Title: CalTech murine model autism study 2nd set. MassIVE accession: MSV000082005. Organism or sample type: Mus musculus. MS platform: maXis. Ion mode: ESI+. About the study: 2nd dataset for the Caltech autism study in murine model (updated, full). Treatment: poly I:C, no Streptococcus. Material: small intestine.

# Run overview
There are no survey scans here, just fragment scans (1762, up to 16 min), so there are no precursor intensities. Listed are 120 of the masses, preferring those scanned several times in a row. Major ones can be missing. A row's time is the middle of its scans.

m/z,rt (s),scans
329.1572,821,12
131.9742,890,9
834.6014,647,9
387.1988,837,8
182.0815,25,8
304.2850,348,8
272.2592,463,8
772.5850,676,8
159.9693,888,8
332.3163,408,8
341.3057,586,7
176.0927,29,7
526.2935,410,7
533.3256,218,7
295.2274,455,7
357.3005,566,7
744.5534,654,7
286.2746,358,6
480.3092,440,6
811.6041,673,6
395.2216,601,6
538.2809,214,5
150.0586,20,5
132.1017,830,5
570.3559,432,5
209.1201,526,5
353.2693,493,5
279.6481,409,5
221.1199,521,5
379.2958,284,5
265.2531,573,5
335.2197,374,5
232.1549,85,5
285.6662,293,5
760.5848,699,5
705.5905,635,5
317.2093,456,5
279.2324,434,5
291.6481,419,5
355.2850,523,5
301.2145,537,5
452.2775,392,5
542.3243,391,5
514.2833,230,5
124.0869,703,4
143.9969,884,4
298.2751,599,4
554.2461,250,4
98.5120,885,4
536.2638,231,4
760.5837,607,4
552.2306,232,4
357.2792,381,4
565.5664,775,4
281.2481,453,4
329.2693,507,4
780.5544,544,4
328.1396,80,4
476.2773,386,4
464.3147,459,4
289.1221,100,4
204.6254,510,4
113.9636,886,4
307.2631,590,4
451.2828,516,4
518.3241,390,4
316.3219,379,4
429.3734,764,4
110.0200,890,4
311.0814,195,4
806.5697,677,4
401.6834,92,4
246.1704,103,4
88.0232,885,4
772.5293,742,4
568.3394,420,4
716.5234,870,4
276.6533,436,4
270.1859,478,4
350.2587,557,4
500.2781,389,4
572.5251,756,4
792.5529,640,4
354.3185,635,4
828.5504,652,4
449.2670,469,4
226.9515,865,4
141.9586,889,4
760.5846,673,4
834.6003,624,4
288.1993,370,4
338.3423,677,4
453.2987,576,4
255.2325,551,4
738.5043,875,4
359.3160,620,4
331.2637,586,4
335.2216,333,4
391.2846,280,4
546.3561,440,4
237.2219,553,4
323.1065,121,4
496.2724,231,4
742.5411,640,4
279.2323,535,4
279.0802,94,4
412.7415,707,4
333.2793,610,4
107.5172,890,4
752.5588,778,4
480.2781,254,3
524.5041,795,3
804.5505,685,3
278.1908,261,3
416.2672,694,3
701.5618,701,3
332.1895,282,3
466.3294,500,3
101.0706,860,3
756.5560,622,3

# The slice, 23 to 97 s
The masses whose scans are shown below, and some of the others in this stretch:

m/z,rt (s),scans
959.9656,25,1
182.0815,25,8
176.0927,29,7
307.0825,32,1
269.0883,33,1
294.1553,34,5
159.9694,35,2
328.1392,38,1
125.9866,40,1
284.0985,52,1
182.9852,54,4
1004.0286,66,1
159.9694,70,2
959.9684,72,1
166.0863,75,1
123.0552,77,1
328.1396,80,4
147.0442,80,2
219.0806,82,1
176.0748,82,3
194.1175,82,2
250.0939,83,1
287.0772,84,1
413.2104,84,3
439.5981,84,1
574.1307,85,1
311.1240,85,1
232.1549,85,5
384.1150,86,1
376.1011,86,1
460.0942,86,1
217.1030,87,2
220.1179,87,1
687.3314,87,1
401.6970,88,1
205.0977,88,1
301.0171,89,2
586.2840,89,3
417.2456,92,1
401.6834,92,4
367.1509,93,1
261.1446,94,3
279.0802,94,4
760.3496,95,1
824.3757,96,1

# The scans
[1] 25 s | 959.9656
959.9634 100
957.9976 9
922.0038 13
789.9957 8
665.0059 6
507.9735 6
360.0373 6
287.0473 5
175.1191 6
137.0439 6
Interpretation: Formula: undetermined. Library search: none.

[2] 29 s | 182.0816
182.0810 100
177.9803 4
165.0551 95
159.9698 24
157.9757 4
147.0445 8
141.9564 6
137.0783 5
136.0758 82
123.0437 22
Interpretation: Level 2: Tyrosine | C9H11NO3 | [M+H]+ | NC(Cc1ccc(O)cc1)C(=O)O.
Assigned peaks: 182.0810 = C9H12NO3+ (precursor); 165.0551 = C9H9O3+ loss of NH3; 147.0445 = C9H7O2+ loss of H2O + NH3; 136.0758 = C8H10NO+ loss of CH2O2; 123.0437 = C7H7O2+ loss of C2H5NO

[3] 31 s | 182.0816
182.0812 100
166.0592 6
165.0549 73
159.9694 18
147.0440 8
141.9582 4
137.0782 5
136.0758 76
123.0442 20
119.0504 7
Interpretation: Neutral formula C9H11NO3 ([M+H]+); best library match Tyrosine, SMILES Oc1ccc(CC(N)C(=O)O)cc1.
Assigned peaks: 182.0812 = C9H12NO3+ (precursor); 165.0549 = C9H9O3+ loss of NH3; 147.0440 = C9H7O2+ loss of H2O + NH3; 136.0758 = C8H10NO+ loss of CH2O2; 123.0442 = C7H7O2+ loss of C2H5NO

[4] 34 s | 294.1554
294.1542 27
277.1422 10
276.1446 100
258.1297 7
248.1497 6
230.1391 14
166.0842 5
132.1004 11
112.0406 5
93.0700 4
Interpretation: Composition C12H24NO7+; not identified further. Confidence 0.96.
Assigned peaks: 294.1542 = C12H24NO7+ (precursor); 276.1446 = C12H22NO6+ loss of H2O; 248.1497 = C11H22NO5+ loss of CH2O2; 230.1391 = C11H20NO4+ loss of CH2O2 + H2O

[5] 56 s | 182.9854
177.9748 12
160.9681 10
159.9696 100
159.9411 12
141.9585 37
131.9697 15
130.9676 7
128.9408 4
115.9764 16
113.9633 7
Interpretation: Reads as inorganic or metal-containing ion. Confidence 0.80.

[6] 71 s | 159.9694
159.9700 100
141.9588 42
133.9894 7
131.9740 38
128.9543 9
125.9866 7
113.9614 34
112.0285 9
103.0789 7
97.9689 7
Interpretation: Reads as inorganic or metal-containing ion. Confidence 0.80.

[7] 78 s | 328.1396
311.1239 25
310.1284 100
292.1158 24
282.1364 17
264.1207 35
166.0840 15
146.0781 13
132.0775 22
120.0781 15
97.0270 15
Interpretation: Best ion formula, uncertain: C15H22NO7+. Confidence 0.68.
Assigned peaks: 310.1284 = C15H20NO6+ loss of H2O

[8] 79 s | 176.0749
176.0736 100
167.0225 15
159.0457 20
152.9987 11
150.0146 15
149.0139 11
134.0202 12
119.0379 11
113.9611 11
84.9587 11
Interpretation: Best ion formula, uncertain: C7H14NO2S+. A better scan would help confirm this.

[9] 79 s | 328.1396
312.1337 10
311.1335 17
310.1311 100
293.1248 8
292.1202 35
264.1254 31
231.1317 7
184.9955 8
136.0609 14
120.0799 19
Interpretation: C15H22NO7+; most likely C15H21NO7 as [M+H]+. No structure assigned.

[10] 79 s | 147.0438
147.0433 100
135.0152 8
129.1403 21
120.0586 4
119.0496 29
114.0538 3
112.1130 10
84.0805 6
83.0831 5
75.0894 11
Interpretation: Neutral losses: CO to 119.0496. Low-mass fragments fit 84.0805 C5H10N+. Formula: undetermined. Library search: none.

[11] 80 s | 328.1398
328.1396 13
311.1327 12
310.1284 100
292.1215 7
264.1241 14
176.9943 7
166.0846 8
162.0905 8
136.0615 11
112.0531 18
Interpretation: Best ion formula, uncertain: C15H22NO7+. Confidence 0.82.
Assigned peaks: 328.1396 = C15H22NO7+ (precursor); 310.1284 = C15H20NO6+ loss of H2O; 264.1241 = C14H18NO4+ loss of CH2O2 + H2O; 162.0905 = C10H12NO+

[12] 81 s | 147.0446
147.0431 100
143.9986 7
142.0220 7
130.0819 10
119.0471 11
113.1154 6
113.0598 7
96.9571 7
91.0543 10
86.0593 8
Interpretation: Best ion formula, uncertain: C9H7O2+. The call may need more than this one scan.

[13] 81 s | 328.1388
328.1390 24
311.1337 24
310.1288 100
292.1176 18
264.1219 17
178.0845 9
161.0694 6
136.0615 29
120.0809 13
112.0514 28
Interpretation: Composition C15H22NO7+; not identified further. Confidence 0.94.
Assigned peaks: 328.1390 = C15H22NO7+ (precursor); 310.1288 = C15H20NO6+ loss of H2O; 292.1176 = C15H18NO5+ loss of 2 H2O; 136.0615 = C4H10NO4+; 120.0809 = C8H10N+

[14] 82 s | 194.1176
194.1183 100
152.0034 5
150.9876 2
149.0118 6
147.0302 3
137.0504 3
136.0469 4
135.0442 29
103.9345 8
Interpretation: Composition C11H16NO2+; not identified further. Confidence 0.92.
Assigned peaks: 194.1183 = C11H16NO2+ (precursor); 135.0442 = C8H7O2+ loss of C3H9N

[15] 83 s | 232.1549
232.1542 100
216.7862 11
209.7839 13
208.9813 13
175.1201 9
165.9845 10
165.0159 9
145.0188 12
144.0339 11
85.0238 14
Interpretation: Composition C11H22NO4+; not identified further. A better scan would help confirm this.

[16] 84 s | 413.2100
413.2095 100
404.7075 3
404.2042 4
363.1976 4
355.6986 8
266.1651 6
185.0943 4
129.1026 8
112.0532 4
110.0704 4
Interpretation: Low-mass fragments fit 129.1026 C6H13N2O+. Formula: undetermined. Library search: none.

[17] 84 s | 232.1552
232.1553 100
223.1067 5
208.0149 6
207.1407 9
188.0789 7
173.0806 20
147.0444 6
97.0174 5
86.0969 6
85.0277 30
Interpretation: Composition C11H22NO4+; not identified further. A better scan would help confirm this.

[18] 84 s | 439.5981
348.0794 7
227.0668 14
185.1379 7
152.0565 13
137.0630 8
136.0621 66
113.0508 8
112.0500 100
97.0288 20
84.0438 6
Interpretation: Low-mass fragments fit 136.0621 C5H6N5+, 112.0500 C4H6N3O+, 97.0288 C5H5O2+, 84.0438 C4H6NO+. Formula: undetermined. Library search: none.

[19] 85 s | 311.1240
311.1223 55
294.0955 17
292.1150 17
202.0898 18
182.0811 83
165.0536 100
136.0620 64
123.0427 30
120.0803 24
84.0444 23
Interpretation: Composition C14H19N2O6+; not identified further.

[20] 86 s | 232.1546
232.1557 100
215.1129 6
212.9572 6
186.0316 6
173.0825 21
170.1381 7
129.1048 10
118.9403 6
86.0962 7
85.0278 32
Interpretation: Composition C11H22NO4+; not identified further.

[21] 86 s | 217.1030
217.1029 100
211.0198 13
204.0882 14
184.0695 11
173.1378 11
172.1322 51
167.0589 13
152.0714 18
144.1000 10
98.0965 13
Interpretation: Formula: undetermined. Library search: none.

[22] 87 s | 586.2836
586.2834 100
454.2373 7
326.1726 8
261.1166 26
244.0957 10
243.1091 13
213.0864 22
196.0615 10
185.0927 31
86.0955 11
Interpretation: C24H40N7O10+; most likely C24H39N7O10 as [M+H]+. No structure assigned. Confidence 0.93.
Ranked candidates for C24H39N7O10 [M+H]+: CC(C)CC(NC(=O)C1CCCN1C(=O)C(N)CC(=O)O)C(=O)NC(CCC(N)=O)C(=O)NC(CC(N)=O)C(=O)O (in silico) 12%; none of these 88%
Assigned peaks: 586.2834 = C24H40N7O10+ (precursor); 244.0957 = C12H12N4O2+•; 243.1091 = C9H15N4O4+; 213.0864 = C9H13N2O4+; 185.0927 = C8H13N2O3+; 86.0955 = C5H12N+

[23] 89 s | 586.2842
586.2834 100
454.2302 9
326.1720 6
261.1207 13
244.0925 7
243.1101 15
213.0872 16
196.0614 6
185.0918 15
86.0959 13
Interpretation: C24H40N7O10+; most likely C24H39N7O10 as [M+H]+. No structure assigned. Confidence 0.98.
Ranked candidates for C24H39N7O10 [M+H]+: CC(C)CC(NC(=O)C1CCCN1C(=O)C(N)CC(=O)O)C(=O)NC(CCC(N)=O)C(=O)NC(CC(N)=O)C(=O)O (in silico) 12%; none of these 88%
Assigned peaks: 586.2834 = C24H40N7O10+ (precursor); 454.2302 = C20H32N5O7+; 326.1720 = C15H24N3O5+; 244.0925 = C9H14N3O5+; 243.1101 = C11H17NO5+•; 213.0872 = C9H13N2O4+; 185.0918 = C8H13N2O3+; 86.0959 = C5H12N+

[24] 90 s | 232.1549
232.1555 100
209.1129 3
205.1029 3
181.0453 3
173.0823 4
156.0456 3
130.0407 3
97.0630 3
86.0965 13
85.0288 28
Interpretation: Composition C11H22NO4+; not identified further. Confidence 0.97.
Assigned peaks: 232.1555 = C11H22NO4+ (precursor); 86.0965 = C5H12N+; 85.0288 = C4H5O2+

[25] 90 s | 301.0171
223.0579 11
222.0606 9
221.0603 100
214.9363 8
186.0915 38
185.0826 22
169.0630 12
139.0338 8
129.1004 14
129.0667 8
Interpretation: Neutral losses: SO3 to 221.0603. Formula: undetermined. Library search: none.

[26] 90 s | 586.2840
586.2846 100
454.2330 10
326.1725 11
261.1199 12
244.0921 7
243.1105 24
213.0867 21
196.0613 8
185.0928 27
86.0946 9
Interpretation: C24H40N7O10+; most likely C24H39N7O10 as [M+H]+. No structure assigned. Confidence 0.93.
Ranked candidates for C24H39N7O10 [M+H]+: CC(C)CC(NC(=O)C1CCCN1C(=O)C(N)CC(=O)O)C(=O)NC(CCC(N)=O)C(=O)NC(CC(N)=O)C(=O)O (in silico) 12%; none of these 88%
Assigned peaks: 586.2846 = C24H40N7O10+ (precursor); 454.2330 = C23H30N6O4+•; 261.1199 = C9H17N4O5+; 244.0921 = C9H14N3O5+; 243.1105 = C11H17NO5+•; 213.0867 = C9H13N2O4+; 185.0928 = C8H13N2O3+

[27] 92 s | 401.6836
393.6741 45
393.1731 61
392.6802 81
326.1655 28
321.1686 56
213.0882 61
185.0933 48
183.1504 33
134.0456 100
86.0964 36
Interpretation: Low-mass fragments fit 86.0964 C5H12N+. Formula: undetermined. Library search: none.

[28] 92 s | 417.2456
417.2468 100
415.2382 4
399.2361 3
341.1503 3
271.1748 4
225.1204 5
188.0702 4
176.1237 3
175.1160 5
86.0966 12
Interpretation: Low-mass fragments fit 86.0966 C5H12N+. Formula: undetermined. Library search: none.

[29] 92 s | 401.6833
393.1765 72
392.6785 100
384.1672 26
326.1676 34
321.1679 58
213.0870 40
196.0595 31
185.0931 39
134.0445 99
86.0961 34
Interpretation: Low-mass fragments fit 86.0961 C5H12N+. Formula: undetermined. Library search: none.

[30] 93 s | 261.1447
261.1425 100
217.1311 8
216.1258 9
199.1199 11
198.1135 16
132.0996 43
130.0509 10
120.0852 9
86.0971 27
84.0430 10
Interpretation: Low-mass fragments fit 86.0971 C5H12N+. Formula: undetermined. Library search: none.

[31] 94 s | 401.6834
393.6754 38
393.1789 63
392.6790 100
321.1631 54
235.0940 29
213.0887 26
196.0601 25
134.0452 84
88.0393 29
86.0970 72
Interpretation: Low-mass fragments fit 88.0393 C3H6NO2+, 86.0970 C5H12N+. Formula: undetermined. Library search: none.

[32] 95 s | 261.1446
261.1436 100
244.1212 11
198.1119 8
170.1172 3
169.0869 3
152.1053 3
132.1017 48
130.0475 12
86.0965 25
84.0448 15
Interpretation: [M+H]+ of C11H20N2O5; a weak lead is 2-[[(4S)-4-amino-4-carboxybutanoyl]amino]hexanoic acid, CCCCC(NC(=O)CCC(N)C(=O)O)C(=O)O or something close to it. Confidence 0.51.
Assigned peaks: 261.1436 = C11H21N2O5+ (precursor); 198.1119 = C10H16NO3+ loss of CH5NO2; 170.1172 = C9H16NO2+ loss of C2H5NO3; 169.0869 = C9H13O3+ loss of C2H8N2O2; 132.1017 = C6H14NO2+; 86.0965 = C5H12N+; 84.0448 = C4H6NO+

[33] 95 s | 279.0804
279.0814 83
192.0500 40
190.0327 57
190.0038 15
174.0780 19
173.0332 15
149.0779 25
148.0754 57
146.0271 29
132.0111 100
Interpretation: [M+H]+ of C13H14N2O3S; best candidate, uncertain: O=C(O)C1CSC(Cc2c[nH]c3ccc(O)cc23)N1. A better scan would help confirm this. Confidence 0.65.
Ranked candidates for C13H14N2O3S [M+H]+: O=C(O)C1CSC(Cc2c[nH]c3ccc(O)cc23)N1 65%; none of these 35%
Assigned peaks: 279.0814 = C13H15N2O3S+ (precursor); 190.0327 = C10H8NOS+ loss of C3H7NO2; 174.0780 = C10H10N2O+•; 148.0754 = C9H10NO+; 146.0271 = C5H8NO2S+; 132.0111 = C4H6NO2S+

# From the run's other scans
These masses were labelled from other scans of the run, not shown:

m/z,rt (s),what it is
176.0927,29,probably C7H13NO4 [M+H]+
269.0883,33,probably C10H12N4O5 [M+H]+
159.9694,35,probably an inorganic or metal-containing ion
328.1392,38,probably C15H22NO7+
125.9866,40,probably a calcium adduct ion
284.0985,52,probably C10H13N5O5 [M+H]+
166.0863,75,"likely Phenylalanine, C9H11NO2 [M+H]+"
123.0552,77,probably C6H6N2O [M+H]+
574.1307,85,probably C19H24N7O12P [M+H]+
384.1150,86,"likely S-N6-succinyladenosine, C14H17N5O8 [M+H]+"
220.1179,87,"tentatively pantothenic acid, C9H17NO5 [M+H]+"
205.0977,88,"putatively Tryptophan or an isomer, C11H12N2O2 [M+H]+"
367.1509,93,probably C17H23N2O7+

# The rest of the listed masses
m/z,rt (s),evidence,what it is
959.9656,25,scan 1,unassigned
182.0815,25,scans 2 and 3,"putatively Tyrosine, C9H11NO3 [M+H]+"
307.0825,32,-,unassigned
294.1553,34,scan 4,C12H24NO7+
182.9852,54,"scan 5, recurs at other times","probably an inorganic or metal-containing ion (perhaps background, or a peak's tail)"
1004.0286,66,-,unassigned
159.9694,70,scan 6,probably an inorganic or metal-containing ion
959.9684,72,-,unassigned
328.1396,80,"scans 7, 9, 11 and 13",probably C15H21NO7 [M+H]+
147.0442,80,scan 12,tentatively C9H7O2+
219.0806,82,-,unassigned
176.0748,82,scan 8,tentatively C7H14NO2S+
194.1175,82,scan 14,C11H16NO2+
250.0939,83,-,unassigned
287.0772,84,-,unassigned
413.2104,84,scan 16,unassigned
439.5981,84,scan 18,unassigned
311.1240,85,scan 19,probably C14H19N2O6+
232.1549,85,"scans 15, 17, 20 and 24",probably C11H22NO4+
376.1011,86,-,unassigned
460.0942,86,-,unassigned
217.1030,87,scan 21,unassigned
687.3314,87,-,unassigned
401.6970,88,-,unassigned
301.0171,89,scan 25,unassigned
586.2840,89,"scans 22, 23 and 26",probably C24H39N7O10 [M+H]+
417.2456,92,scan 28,unassigned
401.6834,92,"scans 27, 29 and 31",unassigned
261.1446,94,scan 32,"tentatively 2-[[(4S)-4-amino-4-carboxybutanoyl]amino]hexanoic acid or an isomer, C11H20N2O5 [M+H]+"
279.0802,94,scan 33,"tentatively O=C(O)C1CSC(Cc2c[nH]c3ccc(O)cc23)N1, C13H14N2O3S [M+H]+"
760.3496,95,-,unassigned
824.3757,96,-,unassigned